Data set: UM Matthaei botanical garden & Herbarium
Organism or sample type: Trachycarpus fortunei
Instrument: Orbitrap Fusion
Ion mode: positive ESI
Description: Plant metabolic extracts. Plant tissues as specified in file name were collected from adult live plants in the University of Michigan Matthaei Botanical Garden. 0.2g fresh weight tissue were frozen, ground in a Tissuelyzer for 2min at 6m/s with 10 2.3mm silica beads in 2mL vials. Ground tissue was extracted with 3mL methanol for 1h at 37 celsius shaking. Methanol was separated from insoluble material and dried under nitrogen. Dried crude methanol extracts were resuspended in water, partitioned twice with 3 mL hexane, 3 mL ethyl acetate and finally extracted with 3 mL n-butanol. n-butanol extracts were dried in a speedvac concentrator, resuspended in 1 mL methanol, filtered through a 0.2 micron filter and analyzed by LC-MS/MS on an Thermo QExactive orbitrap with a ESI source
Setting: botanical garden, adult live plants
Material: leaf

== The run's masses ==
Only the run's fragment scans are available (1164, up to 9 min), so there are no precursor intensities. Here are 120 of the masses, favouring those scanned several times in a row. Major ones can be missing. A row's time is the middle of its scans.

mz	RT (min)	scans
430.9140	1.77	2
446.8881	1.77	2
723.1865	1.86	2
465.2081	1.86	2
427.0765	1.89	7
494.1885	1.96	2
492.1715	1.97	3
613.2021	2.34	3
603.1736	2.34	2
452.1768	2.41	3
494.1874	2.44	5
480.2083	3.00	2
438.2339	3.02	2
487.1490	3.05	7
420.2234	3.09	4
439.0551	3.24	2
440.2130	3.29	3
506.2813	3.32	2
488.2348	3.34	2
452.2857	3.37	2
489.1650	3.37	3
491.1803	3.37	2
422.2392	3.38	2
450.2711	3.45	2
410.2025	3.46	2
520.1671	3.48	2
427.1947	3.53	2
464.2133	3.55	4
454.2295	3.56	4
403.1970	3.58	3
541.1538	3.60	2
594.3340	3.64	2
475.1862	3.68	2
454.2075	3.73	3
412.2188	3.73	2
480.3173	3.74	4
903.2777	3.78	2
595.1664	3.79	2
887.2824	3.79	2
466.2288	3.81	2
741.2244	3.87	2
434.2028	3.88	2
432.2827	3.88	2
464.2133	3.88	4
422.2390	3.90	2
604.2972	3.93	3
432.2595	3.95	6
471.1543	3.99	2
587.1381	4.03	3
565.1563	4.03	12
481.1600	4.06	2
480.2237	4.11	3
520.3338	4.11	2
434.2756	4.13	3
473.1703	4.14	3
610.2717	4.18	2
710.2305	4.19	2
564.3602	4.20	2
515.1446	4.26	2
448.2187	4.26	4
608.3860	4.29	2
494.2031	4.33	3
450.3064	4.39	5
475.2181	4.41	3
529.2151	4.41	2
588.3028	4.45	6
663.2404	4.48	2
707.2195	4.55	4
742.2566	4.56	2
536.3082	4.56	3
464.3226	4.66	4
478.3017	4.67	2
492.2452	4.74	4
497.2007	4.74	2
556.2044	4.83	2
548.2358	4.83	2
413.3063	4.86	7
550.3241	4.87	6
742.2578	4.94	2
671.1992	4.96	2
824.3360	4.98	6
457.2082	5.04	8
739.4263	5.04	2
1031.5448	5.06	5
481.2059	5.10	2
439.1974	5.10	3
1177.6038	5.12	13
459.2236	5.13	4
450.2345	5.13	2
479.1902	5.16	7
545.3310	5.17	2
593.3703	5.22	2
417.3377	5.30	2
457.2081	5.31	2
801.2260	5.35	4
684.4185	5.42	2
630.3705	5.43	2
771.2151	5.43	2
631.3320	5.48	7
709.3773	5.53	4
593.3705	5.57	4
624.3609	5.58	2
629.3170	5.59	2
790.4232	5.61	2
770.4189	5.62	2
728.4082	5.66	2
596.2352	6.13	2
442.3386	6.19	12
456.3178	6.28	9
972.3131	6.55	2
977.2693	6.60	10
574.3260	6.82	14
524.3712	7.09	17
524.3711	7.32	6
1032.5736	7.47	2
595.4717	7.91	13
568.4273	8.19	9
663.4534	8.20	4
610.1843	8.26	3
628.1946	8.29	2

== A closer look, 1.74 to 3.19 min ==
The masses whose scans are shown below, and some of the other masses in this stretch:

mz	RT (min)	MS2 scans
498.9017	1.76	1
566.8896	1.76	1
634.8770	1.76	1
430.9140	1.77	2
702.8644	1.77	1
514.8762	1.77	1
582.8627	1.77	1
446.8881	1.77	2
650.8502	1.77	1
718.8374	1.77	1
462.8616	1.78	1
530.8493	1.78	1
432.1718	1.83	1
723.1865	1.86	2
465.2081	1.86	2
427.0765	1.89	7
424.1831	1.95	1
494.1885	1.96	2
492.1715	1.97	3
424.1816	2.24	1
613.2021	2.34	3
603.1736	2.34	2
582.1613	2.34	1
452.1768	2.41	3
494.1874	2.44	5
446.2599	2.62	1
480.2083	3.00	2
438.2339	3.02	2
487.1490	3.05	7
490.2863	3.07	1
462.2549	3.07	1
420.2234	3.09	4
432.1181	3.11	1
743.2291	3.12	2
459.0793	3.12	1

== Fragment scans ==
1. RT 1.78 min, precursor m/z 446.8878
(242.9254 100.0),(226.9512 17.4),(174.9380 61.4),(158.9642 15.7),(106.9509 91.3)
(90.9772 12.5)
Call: Reads as inorganic or metal-containing ion. Confidence 0.80.

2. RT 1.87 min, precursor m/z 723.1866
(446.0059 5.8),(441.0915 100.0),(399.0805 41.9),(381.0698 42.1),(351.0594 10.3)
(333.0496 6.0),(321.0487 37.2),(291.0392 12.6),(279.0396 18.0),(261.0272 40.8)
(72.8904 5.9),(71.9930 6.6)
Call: Losses from the precursor: C12H20O10 to 399.0805. Candidate ion formulas, none certain: C24H40N2O21P+ 0.14. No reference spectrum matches.

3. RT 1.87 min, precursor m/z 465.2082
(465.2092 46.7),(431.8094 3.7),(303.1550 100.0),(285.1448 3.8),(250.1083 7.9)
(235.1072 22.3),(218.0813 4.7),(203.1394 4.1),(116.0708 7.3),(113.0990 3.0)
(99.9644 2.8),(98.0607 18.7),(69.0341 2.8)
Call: [M+H]+ of C19H32N2O11; a weak lead is COC1=C(NC(CCC(N)=O)COC2OC(CO)C(O)C(O)C2O)CC(O)(CO)CC1=O or something close to it. Confidence 0.51.
Candidates for C19H32N2O11 [M+H]+, with the chance of each:
COC1=C(NC(CCC(N)=O)COC2OC(CO)C(O)C(O)C2O)CC(O)(CO)CC1=O: 38%
COC1=C(NC(CCC(N)=O)COC2C(CO)OC(O)C(O)C2O)CC(O)(CO)CC1=O: 18%
COC1=C(NC(CO)CCC(N)=O)CC(CO)(OC2C(CO)OC(O)C(O)C2O)CC1=O: 3%
none of these: 41%
Peaks:
98.0607 C5H8NO+
116.0708 C5H10NO2+
203.1394 C9H19N2O3+
218.0813 C12H12NO3+
235.1072 C12H15N2O3+
250.1083 C13H16NO4+
303.1550 C13H23N2O6+ (loss of C6H10O5)
465.2092 precursor

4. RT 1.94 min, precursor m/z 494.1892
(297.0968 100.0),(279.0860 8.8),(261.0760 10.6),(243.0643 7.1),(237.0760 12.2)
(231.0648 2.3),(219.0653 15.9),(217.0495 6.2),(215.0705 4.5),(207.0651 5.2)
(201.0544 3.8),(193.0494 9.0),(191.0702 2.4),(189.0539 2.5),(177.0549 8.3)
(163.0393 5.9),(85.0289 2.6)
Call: C20H32NO13+; most likely C20H28O13 as [M+NH4]+. No structure assigned. Confidence 0.99.
Peaks:
163.0393 C9H7O3+
177.0549 C10H9O3+
193.0494 C10H9O4+
207.0651 C11H11O4+
215.0705 C13H11O3+
217.0495 C12H9O4+
219.0653 C12H11O4+
237.0760 C12H13O5+
243.0643 C14H11O4+
261.0760 C14H13O5+
297.0968 C14H17O7+ (loss of C6H15NO6)

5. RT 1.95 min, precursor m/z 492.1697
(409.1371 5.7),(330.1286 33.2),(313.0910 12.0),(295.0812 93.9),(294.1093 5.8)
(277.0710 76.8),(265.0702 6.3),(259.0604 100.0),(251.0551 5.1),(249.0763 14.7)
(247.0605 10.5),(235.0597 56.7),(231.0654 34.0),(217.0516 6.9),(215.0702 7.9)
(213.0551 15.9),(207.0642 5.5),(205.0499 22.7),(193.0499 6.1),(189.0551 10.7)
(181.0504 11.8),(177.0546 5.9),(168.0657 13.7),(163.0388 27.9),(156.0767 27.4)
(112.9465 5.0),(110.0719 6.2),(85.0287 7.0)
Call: C20H30NO13+; most likely C20H26O13 as [M+NH4]+. No structure assigned. Confidence 0.95.
Peaks:
85.0287 C4H5O2+
163.0388 C9H7O3+
168.0657 C8H10NO3+
177.0546 C10H9O3+
181.0504 C9H9O4+
189.0551 C11H9O3+
193.0499 C10H9O4+
205.0499 C11H9O4+
213.0551 C13H9O3+
215.0702 C13H11O3+
231.0654 C13H11O4+
235.0597 C12H11O5+
247.0605 C13H11O5+
249.0763 C13H13O5+
251.0551 C12H11O6+
259.0604 C14H11O5+
265.0702 C13H13O6+
295.0812 C14H15O7+ (loss of C6H15NO6)
313.0910 C14H17O8+ (loss of C6H13NO5)

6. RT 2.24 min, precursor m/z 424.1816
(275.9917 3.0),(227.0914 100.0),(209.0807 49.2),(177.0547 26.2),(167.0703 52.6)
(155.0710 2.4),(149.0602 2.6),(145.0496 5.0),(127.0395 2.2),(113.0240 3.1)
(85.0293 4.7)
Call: C17H30NO11+; most likely C17H26O11 as [M+NH4]+. No structure assigned. Confidence 0.98.
Candidates for C17H26O11 [M+NH4]+, with the chance of each:
COc1cc(C(O)C(O)CO)cc(OC)c1OC1OC(CO)C(O)C(O)C1O: 15%
COc1cc(C(O)C(CO)OC2OC(CO)C(O)C(O)C2O)cc(OC)c1O: 13%
COc1cc(C(OC2OC(CO)C(O)C(O)C2O)C(O)CO)cc(OC)c1O: 12%
COc1cc(C(O)C(O)COC2OC(CO)C(O)C(O)C2O)cc(OC)c1O: 3%
none of these: 57%
Peaks:
85.0293 C4H5O2+
145.0496 C6H9O4+
167.0703 C9H11O3+
177.0547 C10H9O3+
209.0807 C11H13O4+
227.0914 C11H15O5+ (loss of C6H15NO6)

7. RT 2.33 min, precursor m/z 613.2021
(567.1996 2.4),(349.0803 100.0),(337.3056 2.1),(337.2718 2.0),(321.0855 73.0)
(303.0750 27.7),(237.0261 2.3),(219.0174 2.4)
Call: Candidate ion formulas, none certain: C30H33N2O12+ 0.20. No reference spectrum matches.

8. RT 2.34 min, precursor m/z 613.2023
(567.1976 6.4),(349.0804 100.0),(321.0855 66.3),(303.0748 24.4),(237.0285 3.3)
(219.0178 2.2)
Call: Candidate ion formulas, none certain: C28H34N2NaO12+ 0.11. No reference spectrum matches.

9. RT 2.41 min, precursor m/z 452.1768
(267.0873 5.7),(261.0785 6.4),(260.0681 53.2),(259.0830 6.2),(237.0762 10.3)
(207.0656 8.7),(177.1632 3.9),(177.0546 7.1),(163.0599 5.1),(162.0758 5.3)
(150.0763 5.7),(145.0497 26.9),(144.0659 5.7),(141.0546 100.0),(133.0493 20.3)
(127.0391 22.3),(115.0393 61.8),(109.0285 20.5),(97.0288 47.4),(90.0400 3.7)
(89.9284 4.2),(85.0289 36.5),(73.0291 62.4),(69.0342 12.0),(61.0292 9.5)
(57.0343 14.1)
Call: C18H30NO12+; most likely C18H26O12 as [M+NH4]+. No structure assigned. Confidence 0.98.
Peaks:
57.0343 C3H5O+
61.0292 C2H5O2+
69.0342 C4H5O+
73.0291 C3H5O2+
85.0289 C4H5O2+
97.0288 C5H5O2+
109.0285 C6H5O2+
115.0393 C5H7O3+
127.0391 C6H7O3+
133.0493 C5H9O4+
141.0546 C7H9O3+
145.0497 C6H9O4+
150.0763 C5H12NO4+
162.0758 C6H12NO4+
163.0599 C6H11O5+
177.0546 C10H9O3+
207.0656 C11H11O4+
237.0762 C12H13O5+

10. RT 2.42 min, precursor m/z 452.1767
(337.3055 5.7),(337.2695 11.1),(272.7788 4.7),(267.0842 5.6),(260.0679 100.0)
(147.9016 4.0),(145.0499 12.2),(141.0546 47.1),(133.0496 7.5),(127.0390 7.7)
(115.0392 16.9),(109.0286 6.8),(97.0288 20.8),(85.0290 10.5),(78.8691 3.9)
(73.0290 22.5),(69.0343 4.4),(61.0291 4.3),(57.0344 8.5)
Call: C18H30NO12+; most likely C18H26O12 as [M+NH4]+. No structure assigned. Confidence 0.96.
Candidates for C18H26O12 [M+NH4]+, with the chance of each:
Capparoside a, COc1cc(O)ccc1OC1OC(COC2OCC(O)C(O)C2O)C(O)C(O)C1O: 8%
COc1cc(OC2OC(CO)C(O)C(O)C2OC2OCC(O)(CO)C2O)ccc1O: 5%
none of these: 87%
Peaks:
57.0344 C3H5O+
61.0291 C2H5O2+
69.0343 C4H5O+
73.0290 C3H5O2+
85.0290 C4H5O2+
97.0288 C5H5O2+
109.0286 C6H5O2+
115.0392 C5H7O3+
127.0390 C6H7O3+
133.0496 C5H9O4+
141.0546 C7H9O3+
145.0499 C6H9O4+

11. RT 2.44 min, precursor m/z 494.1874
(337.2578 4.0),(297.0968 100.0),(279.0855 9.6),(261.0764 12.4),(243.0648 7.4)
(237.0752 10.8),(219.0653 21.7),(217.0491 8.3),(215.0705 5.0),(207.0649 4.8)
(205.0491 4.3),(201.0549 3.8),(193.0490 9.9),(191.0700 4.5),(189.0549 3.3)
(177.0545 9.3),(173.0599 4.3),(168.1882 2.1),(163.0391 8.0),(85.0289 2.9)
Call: C20H32NO13+; most likely C20H28O13 as [M+NH4]+. No structure assigned. Confidence 0.99.
Peaks:
163.0391 C9H7O3+
173.0599 C11H9O2+
177.0545 C10H9O3+
191.0700 C11H11O3+
193.0490 C10H9O4+
205.0491 C11H9O4+
207.0649 C11H11O4+
215.0705 C13H11O3+
217.0491 C12H9O4+
219.0653 C12H11O4+
237.0752 C12H13O5+
243.0648 C14H11O4+
261.0764 C14H13O5+
297.0968 C14H17O7+ (loss of C6H15NO6)

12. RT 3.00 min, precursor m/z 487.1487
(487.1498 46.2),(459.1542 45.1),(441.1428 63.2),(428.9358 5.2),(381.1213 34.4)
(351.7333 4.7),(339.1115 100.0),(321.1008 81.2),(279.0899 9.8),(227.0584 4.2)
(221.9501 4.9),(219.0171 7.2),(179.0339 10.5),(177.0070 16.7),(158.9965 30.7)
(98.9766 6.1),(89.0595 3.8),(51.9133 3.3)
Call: Losses from the precursor: CO to 459.1542, CH2O2 to 441.1428. Candidate ion formulas, none certain: C22H28KN2O8+ 0.47; C21H28ClN2O9+ 0.16. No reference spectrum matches.

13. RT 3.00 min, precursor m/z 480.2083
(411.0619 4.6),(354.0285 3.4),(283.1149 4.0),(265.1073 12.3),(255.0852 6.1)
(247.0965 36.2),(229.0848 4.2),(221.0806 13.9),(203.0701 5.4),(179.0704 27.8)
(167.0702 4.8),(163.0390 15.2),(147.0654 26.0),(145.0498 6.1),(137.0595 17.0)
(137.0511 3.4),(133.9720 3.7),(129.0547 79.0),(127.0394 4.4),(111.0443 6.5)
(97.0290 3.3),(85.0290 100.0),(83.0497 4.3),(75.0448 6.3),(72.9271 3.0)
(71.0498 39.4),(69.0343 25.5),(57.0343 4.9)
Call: Verbasoside, C20H30O12, [M+NH4]+, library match (level 2). SMILES CC1OC(OC2C(O)C(CO)OC(OCCc3ccc(O)c(O)c3)C2O)C(O)C(O)C1O Stereochemistry is not determined.
Peaks:
69.0343 C4H5O+
71.0498 C4H7O+
75.0448 C3H7O2+
83.0497 C5H7O+
85.0290 C4H5O2+
97.0290 C5H5O2+
111.0443 C6H7O2+
127.0394 C6H7O3+
129.0547 C6H9O3+
137.0595 C8H9O2+
145.0498 C6H9O4+
147.0654 C6H11O4+
167.0702 C9H11O3+
179.0704 C10H11O3+
203.0701 C12H11O3+
221.0806 C12H13O4+
247.0965 C14H15O4+

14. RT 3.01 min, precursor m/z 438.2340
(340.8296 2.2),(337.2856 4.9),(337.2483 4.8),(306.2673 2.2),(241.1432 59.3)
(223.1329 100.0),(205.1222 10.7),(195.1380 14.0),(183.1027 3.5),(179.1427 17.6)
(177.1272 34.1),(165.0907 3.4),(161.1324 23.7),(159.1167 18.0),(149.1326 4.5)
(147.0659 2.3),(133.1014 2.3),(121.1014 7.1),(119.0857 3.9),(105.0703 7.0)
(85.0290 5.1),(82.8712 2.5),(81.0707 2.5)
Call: C19H36NO10+; most likely C19H32O10 as [M+NH4]+. No structure assigned. Confidence 0.96.
Peaks:
85.0290 C4H5O2+
105.0703 C8H9+
121.1014 C9H13+
149.1326 C11H17+
159.1167 C12H15+
161.1324 C12H17+
177.1272 C12H17O+
179.1427 C12H19O+
195.1380 C12H19O2+
205.1222 C13H17O2+
223.1329 C13H19O3+
241.1432 C13H21O4+ (loss of C6H15NO6)

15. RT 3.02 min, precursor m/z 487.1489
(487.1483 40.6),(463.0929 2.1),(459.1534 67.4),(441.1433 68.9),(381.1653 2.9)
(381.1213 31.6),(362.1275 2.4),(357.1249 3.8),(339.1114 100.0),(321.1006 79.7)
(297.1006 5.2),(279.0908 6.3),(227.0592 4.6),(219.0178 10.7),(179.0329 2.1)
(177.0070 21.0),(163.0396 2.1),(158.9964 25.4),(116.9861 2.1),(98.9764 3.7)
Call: Losses from the precursor: CO to 459.1534, CH2O2 to 441.1433. Candidate ion formulas, none certain: C21H28ClN2O9+ 0.15. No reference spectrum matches.

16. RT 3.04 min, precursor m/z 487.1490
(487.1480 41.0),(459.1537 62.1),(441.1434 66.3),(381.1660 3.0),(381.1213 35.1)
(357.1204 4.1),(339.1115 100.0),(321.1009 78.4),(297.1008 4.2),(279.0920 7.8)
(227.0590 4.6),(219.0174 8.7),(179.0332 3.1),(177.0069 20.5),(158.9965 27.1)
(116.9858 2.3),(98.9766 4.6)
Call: Losses from the precursor: CO to 459.1537, CH2O2 to 441.1434. No confident formula. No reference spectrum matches.

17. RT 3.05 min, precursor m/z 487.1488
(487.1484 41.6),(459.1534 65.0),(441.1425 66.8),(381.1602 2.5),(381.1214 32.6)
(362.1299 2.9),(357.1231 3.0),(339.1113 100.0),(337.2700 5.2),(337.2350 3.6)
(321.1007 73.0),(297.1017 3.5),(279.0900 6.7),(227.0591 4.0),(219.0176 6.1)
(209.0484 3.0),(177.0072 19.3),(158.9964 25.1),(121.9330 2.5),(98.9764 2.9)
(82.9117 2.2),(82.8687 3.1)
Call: Losses from the precursor: CO to 459.1534, CH2O2 to 441.1425. No confident formula. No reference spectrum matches.

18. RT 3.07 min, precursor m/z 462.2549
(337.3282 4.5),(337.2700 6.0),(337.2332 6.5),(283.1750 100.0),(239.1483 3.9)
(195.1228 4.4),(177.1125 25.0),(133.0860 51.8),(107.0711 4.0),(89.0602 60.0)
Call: C18H40NO12+; most likely C18H36O12 as [M+NH4]+. No structure assigned. Confidence 0.98. Class: Organooxygen compounds.
Candidates for C18H36O12 [M+NH4]+, with the chance of each:
OCCOCCOCCOCCOCCOCCOC1OC(CO)C(O)C(O)C1O (in silico): 20%
none of these: 80%
Peaks:
89.0602 C4H9O2+
107.0711 C4H11O3+
133.0860 C6H13O3+
177.1125 C8H17O4+
195.1228 C8H19O5+
283.1750 C12H27O7+ (loss of C6H13NO5)

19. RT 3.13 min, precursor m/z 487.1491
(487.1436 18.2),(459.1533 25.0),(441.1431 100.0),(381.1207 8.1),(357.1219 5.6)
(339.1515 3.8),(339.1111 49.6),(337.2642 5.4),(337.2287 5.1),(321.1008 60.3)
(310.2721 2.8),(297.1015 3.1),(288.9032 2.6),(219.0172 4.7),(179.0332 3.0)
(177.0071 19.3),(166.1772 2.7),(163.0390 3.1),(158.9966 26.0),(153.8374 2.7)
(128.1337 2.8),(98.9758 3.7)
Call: Losses from the precursor: CO to 459.1533, CH2O2 to 441.1431. Candidate ion formulas, none certain: C19H27N4O9S+ 0.09. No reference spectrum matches.

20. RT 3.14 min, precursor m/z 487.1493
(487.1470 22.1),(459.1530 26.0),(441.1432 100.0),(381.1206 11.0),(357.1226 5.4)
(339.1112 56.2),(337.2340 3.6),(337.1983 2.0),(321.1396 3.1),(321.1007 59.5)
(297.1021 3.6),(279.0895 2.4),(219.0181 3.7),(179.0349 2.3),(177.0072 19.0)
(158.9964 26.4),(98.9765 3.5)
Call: Losses from the precursor: CO to 459.1530, CH2O2 to 441.1432. Candidate ion formulas, none certain: C19H27N4O9S+ 0.18. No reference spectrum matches.

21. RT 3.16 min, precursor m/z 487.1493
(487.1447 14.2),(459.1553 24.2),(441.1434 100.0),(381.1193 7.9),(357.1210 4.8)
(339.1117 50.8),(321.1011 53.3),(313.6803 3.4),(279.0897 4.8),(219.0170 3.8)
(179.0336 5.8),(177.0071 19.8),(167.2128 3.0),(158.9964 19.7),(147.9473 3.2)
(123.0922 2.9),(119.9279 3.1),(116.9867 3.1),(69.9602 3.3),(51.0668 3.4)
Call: Losses from the precursor: CO to 459.1553, CH2O2 to 441.1434. Candidate ion formulas, none certain: C19H27N4O9S+ 0.18. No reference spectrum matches.

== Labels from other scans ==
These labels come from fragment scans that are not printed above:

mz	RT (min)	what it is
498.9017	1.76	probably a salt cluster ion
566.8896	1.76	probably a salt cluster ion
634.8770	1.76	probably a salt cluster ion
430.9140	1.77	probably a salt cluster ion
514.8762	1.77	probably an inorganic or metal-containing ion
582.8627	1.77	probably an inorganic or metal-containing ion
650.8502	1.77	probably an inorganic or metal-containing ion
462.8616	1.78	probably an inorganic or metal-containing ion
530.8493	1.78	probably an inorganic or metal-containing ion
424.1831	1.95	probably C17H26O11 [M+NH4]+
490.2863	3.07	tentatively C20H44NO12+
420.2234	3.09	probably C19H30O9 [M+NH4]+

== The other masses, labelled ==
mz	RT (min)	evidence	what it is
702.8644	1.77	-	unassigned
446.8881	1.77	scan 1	probably an inorganic or metal-containing ion
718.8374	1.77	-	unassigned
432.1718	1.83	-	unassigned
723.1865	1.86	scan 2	unassigned
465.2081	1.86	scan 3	tentatively COC1=C(NC(CCC(N)=O)COC2OC(CO)C(O)C(O)C2O)CC(O)(CO)CC1=O or an isomer, C19H32N2O11 [M+H]+
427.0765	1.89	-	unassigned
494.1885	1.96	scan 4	probably C20H28O13 [M+NH4]+
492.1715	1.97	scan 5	probably C20H26O13 [M+NH4]+
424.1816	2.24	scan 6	probably C17H26O11 [M+NH4]+
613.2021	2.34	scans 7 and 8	unassigned
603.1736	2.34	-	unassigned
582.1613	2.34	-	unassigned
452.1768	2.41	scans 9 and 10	probably C18H26O12 [M+NH4]+
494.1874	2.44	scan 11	probably C20H28O13 [M+NH4]+
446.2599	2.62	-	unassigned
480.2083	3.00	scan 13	putatively Verbasoside or an isomer, C20H30O12 [M+NH4]+
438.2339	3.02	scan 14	probably C19H32O10 [M+NH4]+
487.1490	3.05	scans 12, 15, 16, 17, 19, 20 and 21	unassigned
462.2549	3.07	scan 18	probably C18H36O12 [M+NH4]+, in a PEG-type series, so probably a contaminant
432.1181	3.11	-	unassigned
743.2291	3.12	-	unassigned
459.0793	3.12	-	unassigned